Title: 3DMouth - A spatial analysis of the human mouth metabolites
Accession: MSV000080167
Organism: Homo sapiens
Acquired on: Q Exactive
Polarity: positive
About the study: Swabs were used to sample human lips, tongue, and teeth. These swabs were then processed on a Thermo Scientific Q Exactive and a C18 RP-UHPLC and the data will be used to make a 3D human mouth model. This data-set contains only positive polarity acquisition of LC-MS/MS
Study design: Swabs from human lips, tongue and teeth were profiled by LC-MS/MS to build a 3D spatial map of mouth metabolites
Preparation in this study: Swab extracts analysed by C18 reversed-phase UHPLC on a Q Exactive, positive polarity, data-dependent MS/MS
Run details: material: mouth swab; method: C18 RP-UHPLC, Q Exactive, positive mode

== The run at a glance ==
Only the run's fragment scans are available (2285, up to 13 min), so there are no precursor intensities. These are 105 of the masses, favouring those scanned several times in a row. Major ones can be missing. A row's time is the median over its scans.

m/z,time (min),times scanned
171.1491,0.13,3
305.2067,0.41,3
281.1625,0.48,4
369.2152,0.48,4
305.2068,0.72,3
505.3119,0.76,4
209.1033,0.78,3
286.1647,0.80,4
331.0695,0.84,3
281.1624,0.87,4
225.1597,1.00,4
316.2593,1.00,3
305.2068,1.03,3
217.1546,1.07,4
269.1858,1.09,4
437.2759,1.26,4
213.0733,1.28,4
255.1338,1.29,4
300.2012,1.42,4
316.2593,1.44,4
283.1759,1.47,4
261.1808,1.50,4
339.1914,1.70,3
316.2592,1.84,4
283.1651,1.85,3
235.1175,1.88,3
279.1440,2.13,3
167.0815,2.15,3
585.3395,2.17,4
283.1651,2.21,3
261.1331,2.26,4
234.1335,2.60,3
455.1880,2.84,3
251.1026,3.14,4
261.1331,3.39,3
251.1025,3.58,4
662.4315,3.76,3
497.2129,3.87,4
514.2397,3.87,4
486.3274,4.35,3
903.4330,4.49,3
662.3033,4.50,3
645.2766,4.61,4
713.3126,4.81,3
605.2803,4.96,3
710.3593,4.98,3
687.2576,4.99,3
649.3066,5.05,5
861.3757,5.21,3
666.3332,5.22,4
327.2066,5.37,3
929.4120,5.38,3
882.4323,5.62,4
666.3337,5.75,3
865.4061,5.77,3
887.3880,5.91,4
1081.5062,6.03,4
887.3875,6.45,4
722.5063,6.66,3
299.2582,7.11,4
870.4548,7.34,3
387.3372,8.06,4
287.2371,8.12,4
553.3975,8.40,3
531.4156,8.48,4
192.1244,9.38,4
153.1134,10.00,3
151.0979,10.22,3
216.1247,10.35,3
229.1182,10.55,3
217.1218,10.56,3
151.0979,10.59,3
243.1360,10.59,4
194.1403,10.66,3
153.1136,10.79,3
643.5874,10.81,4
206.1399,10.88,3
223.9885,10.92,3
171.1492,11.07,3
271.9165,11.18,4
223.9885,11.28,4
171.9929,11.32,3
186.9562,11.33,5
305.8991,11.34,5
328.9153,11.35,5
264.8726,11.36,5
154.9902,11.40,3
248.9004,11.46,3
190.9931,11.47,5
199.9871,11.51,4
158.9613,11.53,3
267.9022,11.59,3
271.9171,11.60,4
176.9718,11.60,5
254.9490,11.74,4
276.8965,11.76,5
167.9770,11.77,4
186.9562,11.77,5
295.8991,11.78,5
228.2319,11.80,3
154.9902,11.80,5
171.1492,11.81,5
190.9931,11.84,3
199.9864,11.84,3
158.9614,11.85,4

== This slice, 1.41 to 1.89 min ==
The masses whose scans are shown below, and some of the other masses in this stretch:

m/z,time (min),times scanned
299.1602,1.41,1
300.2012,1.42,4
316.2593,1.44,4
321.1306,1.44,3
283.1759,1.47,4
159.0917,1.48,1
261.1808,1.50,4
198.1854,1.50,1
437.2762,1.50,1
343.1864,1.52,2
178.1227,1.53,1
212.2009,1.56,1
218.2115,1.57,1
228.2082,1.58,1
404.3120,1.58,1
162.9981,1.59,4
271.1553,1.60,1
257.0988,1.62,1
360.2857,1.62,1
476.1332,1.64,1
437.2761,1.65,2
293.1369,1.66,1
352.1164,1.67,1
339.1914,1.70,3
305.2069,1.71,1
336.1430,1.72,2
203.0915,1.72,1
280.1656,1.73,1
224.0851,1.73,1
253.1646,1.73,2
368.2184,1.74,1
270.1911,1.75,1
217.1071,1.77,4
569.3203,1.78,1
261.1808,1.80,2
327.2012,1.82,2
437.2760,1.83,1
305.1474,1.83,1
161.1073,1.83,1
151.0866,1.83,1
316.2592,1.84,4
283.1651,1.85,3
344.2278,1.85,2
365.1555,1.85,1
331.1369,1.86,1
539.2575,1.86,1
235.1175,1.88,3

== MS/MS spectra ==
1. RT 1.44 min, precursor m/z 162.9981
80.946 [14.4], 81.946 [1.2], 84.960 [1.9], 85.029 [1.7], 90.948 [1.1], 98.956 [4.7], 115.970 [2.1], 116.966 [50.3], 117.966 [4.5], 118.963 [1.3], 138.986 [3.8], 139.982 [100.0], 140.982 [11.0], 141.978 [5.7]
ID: Likely inorganic or metal-containing ion. (p = 0.80)

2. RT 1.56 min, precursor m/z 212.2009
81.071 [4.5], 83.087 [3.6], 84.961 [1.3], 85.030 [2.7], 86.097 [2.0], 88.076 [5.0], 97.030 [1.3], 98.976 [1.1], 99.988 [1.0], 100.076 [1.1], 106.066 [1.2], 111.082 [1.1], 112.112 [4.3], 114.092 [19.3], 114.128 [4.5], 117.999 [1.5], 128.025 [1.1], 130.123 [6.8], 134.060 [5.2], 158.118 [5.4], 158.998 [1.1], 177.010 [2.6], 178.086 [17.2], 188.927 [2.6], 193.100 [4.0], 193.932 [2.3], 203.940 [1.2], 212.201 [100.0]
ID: Assigned ions: 130.123 C7H16NO+, 114.128 C7H16N+, 114.092 C6H12NO+, 88.076 C4H10NO+. C13H26NO+; most likely C13H25NO as [M+H]+. No structure assigned.

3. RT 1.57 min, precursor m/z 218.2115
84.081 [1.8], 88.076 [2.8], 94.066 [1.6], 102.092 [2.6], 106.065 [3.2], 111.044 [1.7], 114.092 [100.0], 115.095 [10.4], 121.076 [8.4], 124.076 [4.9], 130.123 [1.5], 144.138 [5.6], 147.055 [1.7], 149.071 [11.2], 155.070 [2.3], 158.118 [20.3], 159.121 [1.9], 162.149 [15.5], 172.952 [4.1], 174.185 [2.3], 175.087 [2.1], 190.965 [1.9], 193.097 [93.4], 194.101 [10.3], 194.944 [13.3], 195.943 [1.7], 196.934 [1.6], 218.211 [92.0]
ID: Precursor loses C4H8 to 162.149. Peaks explained: 162.149 C8H20NO2+, 144.138 C8H18NO+, 114.092 C6H12NO+. Tentative composition C12H28NO2+.

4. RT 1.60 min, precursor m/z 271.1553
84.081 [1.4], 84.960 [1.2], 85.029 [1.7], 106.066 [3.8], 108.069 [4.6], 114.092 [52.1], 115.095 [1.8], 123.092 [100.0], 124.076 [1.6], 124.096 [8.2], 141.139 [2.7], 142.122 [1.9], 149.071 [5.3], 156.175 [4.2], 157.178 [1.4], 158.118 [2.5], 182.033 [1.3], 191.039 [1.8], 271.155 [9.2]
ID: Fragments: 149.071 C8H9N2O+, 123.092 C7H11N2+, 114.092 C6H12NO+. C15H19N4O+; most likely C15H18N4O as [M+H]+. No structure assigned. (p = 0.79).
Chance of each structure for C15H18N4O [M+H]+:
  1,3-bis(3-amino-4-methylphenyl)urea, Cc1ccc(NC(=O)Nc2ccc(C)c(N)c2)cc1N 0.16
  1,3-bis(5-amino-2-methylphenyl)urea, Cc1ccc(N)cc1NC(=O)Nc1cc(N)ccc1C 0.14
  something else 0.70

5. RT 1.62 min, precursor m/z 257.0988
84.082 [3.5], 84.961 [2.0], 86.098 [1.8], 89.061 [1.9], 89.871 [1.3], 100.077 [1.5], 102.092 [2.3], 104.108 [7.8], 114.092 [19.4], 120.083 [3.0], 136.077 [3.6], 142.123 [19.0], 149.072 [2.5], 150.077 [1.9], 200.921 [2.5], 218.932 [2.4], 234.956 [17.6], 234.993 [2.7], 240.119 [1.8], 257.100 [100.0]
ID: By mass alone: 89.061 C4H9O2+. Formula: undetermined. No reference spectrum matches.

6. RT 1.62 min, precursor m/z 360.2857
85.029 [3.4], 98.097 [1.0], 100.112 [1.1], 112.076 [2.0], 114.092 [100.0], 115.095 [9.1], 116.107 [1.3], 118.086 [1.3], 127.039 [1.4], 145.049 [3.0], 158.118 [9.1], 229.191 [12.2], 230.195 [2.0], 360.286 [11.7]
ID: Fragment formulas: 229.191 C12H25N2O2+, 158.118 C8H16NO2+, 114.092 C6H12NO+. Tentative composition C18H38N3O4+. (p = 0.53)

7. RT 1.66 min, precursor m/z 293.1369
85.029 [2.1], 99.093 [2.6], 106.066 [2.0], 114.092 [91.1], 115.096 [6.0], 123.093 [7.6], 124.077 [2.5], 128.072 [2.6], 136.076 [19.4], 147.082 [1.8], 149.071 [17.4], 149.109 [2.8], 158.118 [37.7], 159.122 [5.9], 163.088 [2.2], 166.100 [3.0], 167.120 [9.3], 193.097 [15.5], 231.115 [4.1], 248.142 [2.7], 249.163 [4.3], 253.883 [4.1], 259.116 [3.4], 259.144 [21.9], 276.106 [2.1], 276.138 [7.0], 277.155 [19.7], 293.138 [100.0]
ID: Appears at about the same time as scan 4, and together they fit one molecule, C15H18N4O, as [M+H]+ there and [M+Na]+ here. The ion is then C15H18N4NaO+.

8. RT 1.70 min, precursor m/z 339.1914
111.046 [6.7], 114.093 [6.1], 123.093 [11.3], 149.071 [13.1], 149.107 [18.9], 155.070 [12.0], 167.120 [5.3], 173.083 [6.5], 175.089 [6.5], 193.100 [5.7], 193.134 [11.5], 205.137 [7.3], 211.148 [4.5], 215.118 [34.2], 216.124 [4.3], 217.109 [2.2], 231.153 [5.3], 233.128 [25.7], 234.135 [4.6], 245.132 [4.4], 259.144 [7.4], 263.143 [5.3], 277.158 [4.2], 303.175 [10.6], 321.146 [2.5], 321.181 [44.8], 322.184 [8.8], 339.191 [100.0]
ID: Precursor loses H2O to 321.181, C6H10O4 to 193.134. C17H27N2O5+; most likely C17H26N2O5 as [M+H]+. No structure assigned. This scan alone may not settle the call. (p = 0.75)

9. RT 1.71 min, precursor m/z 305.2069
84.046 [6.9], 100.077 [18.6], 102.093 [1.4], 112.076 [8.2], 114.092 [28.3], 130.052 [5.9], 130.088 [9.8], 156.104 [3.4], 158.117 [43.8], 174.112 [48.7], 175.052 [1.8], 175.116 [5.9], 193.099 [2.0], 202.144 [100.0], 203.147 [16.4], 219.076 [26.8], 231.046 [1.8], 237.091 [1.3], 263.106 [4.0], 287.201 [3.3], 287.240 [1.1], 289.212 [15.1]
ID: Formula candidates: C14H29N2O5+, score 0.44. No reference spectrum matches.

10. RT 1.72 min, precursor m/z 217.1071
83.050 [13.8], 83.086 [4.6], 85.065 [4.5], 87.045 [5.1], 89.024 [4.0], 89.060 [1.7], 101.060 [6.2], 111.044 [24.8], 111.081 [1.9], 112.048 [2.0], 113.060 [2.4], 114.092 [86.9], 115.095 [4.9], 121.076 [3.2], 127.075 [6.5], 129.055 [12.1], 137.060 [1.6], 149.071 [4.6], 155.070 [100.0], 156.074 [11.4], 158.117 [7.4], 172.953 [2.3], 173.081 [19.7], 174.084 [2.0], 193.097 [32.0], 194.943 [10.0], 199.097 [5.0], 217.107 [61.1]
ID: Assigned ions: 173.081 C8H13O4+, 129.055 C6H9O3+, 127.075 C7H11O2+, 111.044 C6H7O2+, 101.060 C5H9O2+, 83.050 C5H7O+. Likely Lactone G (AA-DEG), O=C1CCCCC(=O)OCCOCCO1 (C10H16O5, [M+H]+). (p = 0.74).
Chance of each structure for C10H16O5 [M+H]+:
  Lactone G (AA-DEG), O=C1CCCCC(=O)OCCOCCO1 0.74
  something else 0.26

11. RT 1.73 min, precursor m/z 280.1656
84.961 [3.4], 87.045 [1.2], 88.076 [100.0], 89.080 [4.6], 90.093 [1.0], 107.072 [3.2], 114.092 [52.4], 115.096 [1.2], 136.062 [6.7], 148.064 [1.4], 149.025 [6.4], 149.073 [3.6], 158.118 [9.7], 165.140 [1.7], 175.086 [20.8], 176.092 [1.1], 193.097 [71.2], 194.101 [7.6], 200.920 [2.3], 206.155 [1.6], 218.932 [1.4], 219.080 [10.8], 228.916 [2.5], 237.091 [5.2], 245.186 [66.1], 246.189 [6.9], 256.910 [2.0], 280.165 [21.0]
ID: Assigned product ions: 193.097 C10H13N2O2+, 175.086 C10H11N2O+, 158.118 C8H16NO2+, 114.092 C6H12NO+, 88.076 C4H10NO+. Tentative composition C14H22N3O3+. (p = 0.52)

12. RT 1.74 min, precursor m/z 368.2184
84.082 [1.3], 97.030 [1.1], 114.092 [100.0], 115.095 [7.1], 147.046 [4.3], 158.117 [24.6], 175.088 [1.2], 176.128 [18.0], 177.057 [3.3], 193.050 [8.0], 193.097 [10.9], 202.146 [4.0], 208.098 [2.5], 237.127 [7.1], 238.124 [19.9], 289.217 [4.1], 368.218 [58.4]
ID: Formula candidates: C18H30N3O5+, score 0.54. If right, neutral C18H29N3O5, [M+H]+. If C18H30N3O5+: assigned product ions: 238.124 C16H16NO+, 158.117 C8H16NO2+, 114.092 C6H12NO+. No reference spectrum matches.

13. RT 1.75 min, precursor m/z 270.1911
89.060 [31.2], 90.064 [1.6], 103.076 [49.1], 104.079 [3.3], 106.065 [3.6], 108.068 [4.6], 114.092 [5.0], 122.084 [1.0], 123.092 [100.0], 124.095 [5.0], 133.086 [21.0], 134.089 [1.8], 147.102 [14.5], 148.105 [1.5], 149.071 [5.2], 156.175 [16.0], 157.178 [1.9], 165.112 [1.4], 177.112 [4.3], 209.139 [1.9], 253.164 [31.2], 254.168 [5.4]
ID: Precursor loses NH3 to 253.164. Fragment formulas: 253.164 C11H25O6+, 133.086 C6H13O3+, 103.076 C5H11O2+, 89.060 C4H9O2+. The ion is C11H28NO6+. (p = 1.00)

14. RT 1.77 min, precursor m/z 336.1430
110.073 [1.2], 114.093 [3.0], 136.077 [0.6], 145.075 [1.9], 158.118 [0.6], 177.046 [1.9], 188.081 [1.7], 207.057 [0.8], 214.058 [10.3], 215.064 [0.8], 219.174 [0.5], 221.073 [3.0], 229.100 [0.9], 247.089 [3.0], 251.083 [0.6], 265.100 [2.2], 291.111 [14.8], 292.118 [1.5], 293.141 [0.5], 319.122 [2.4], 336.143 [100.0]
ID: Tentative composition C16H19N5NaO2+. This scan alone may not settle the call.

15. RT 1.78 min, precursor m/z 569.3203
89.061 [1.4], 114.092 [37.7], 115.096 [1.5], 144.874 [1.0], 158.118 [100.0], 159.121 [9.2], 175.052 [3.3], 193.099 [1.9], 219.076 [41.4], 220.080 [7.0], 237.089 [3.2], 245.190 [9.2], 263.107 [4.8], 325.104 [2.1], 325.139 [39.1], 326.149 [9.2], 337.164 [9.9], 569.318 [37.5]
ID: Fragments: 325.139 C15H21N2O6+, 219.076 C11H11N2O3+, 158.118 C8H16NO2+. Tentative composition C27H45N4O9+. (p = 0.50)

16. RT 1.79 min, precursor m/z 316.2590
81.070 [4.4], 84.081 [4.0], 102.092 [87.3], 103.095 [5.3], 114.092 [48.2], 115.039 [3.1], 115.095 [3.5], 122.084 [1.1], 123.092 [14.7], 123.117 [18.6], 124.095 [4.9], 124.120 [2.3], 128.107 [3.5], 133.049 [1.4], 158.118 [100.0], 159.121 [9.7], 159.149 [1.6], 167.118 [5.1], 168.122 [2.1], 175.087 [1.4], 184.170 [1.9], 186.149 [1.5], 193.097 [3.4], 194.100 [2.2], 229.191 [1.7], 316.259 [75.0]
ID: By mass alone: 123.117 C9H15+, 102.092 C5H12NO+. Formula candidates: C16H34N3O3+, score 0.39. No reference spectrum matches.

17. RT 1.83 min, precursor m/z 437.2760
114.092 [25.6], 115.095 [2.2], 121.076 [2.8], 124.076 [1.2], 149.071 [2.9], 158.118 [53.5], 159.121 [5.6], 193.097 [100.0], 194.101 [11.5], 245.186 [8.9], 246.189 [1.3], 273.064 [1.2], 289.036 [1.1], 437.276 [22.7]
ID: Fragment formulas: 245.186 C12H25N2O3+, 193.097 C10H13N2O2+, 158.118 C8H16NO2+, 114.092 C6H12NO+. Tentative composition C22H37N4O5+. (p = 0.61)

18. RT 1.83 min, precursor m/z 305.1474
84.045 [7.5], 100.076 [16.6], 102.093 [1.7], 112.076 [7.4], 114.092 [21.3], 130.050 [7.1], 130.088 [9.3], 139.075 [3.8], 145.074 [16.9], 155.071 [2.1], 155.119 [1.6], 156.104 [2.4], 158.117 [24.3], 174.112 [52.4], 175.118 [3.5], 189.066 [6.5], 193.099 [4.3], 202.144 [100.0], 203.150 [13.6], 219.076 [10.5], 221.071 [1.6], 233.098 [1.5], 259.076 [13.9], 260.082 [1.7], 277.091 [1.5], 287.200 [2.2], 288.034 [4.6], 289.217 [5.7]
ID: By mass alone: 130.050 C5H8NO3+, 112.076 C6H10NO+, 100.076 C5H10NO+, 84.045 C4H6NO+. Formula: undetermined. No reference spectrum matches.

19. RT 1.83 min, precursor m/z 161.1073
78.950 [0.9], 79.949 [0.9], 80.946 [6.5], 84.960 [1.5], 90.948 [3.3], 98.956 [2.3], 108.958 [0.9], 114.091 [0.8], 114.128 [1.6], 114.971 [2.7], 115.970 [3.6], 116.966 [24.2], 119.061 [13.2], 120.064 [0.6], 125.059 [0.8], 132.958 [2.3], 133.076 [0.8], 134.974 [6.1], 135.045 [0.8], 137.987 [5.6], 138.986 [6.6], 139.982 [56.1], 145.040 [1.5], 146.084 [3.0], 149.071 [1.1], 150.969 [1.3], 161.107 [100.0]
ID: Precursor loses C3H6 to 119.061. Tentative composition C10H13N2+. This spectrum alone may not be enough to confirm it.

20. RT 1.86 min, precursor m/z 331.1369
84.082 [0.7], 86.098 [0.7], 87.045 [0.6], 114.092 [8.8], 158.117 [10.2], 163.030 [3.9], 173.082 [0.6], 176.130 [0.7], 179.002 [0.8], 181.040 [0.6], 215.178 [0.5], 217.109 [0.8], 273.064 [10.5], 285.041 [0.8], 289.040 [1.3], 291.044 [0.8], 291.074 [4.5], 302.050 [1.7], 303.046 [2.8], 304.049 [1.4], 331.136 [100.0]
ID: Tentative composition C13H24NaO8+. Another ion of the same compound would help confirm this.

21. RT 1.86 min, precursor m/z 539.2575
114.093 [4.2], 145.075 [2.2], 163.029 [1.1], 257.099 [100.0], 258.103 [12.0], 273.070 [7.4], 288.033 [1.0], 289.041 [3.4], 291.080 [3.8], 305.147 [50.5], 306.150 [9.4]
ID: Formula candidates: C30H39N2O5S+, score 0.17. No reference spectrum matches.

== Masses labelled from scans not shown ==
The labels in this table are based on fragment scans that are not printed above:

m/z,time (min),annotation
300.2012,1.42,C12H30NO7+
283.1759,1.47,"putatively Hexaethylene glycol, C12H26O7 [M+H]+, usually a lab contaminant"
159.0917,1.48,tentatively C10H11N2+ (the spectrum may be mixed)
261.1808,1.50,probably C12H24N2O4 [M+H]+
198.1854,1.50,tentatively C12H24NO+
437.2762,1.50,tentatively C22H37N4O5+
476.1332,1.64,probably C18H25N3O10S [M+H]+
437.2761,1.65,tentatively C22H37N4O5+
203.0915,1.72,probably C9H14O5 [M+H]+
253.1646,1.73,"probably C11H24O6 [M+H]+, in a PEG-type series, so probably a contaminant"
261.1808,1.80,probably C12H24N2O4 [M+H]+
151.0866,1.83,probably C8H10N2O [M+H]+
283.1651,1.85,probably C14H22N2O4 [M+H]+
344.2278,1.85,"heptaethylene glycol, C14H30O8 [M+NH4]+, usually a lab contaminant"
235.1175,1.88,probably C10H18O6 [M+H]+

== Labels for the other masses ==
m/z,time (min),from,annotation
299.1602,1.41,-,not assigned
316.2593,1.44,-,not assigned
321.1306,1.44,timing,"probably [M+K]+ of the molecule that gives 283.1759 (putatively Hexaethylene glycol), usually a lab contaminant"
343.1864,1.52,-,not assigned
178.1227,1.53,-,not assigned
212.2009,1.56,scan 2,probably C13H25NO [M+H]+
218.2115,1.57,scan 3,tentatively C12H28NO2+
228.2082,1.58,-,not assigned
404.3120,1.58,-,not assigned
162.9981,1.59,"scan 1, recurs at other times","probably an inorganic or metal-containing ion (perhaps background, or a peak's tail)"
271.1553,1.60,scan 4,probably C15H18N4O [M+H]+
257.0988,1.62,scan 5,not assigned
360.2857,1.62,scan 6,tentatively C18H38N3O4+
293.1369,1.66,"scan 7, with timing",probably [M+Na]+ of the molecule that gives 271.1553 (C15H18N4O)
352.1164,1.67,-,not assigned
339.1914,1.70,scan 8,probably C17H26N2O5 [M+H]+
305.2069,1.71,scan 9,not assigned
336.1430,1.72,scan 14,tentatively C16H19N5NaO2+
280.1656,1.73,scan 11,tentatively C14H22N3O3+
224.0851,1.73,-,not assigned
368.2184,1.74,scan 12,not assigned
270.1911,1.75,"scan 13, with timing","probably [M+NH4]+ of the molecule that gives 253.1646 (C11H24O6), in a PEG-type series, so probably a contaminant"
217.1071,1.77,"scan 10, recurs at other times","likely Lactone G (AA-DEG), C10H16O5 [M+H]+, usually a lab contaminant (perhaps background, or a peak's tail)"
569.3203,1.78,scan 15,tentatively C27H45N4O9+
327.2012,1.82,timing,"probably [M+H]+ of the molecule that gives 344.2278 (heptaethylene glycol), usually a lab contaminant"
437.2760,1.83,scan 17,tentatively C22H37N4O5+
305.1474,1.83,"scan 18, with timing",probably [M+Na]+ of the molecule that gives 283.1651 (C14H22N2O4)
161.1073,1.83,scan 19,tentatively C10H13N2+
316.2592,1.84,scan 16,not assigned
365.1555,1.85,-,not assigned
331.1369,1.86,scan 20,tentatively C13H24NaO8+
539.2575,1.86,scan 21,not assigned

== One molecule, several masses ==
- At 1.47 min, 2 masses probably come from one molecule, putatively Hexaethylene glycol (C12H26O7), usually a lab contaminant: 283.1759 [M+H]+ and 321.1306 [M+K]+.
- At 1.60 min, 2 masses probably come from one molecule, C15H18N4O: 271.1553 [M+H]+ and 293.1369 [M+Na]+.
- At 1.73 min, 2 masses probably come from one molecule, C11H24O6, in a PEG-type series, so probably a contaminant: 253.1646 [M+H]+ and 270.1911 [M+NH4]+.
- At 1.85 min, 2 masses probably come from one molecule, C14H22N2O4: 283.1651 [M+H]+ and 305.1474 [M+Na]+.
- At 1.85 min, 2 masses probably come from one molecule, heptaethylene glycol (C14H30O8), usually a lab contaminant: 344.2278 [M+NH4]+ and 327.2012 [M+H]+.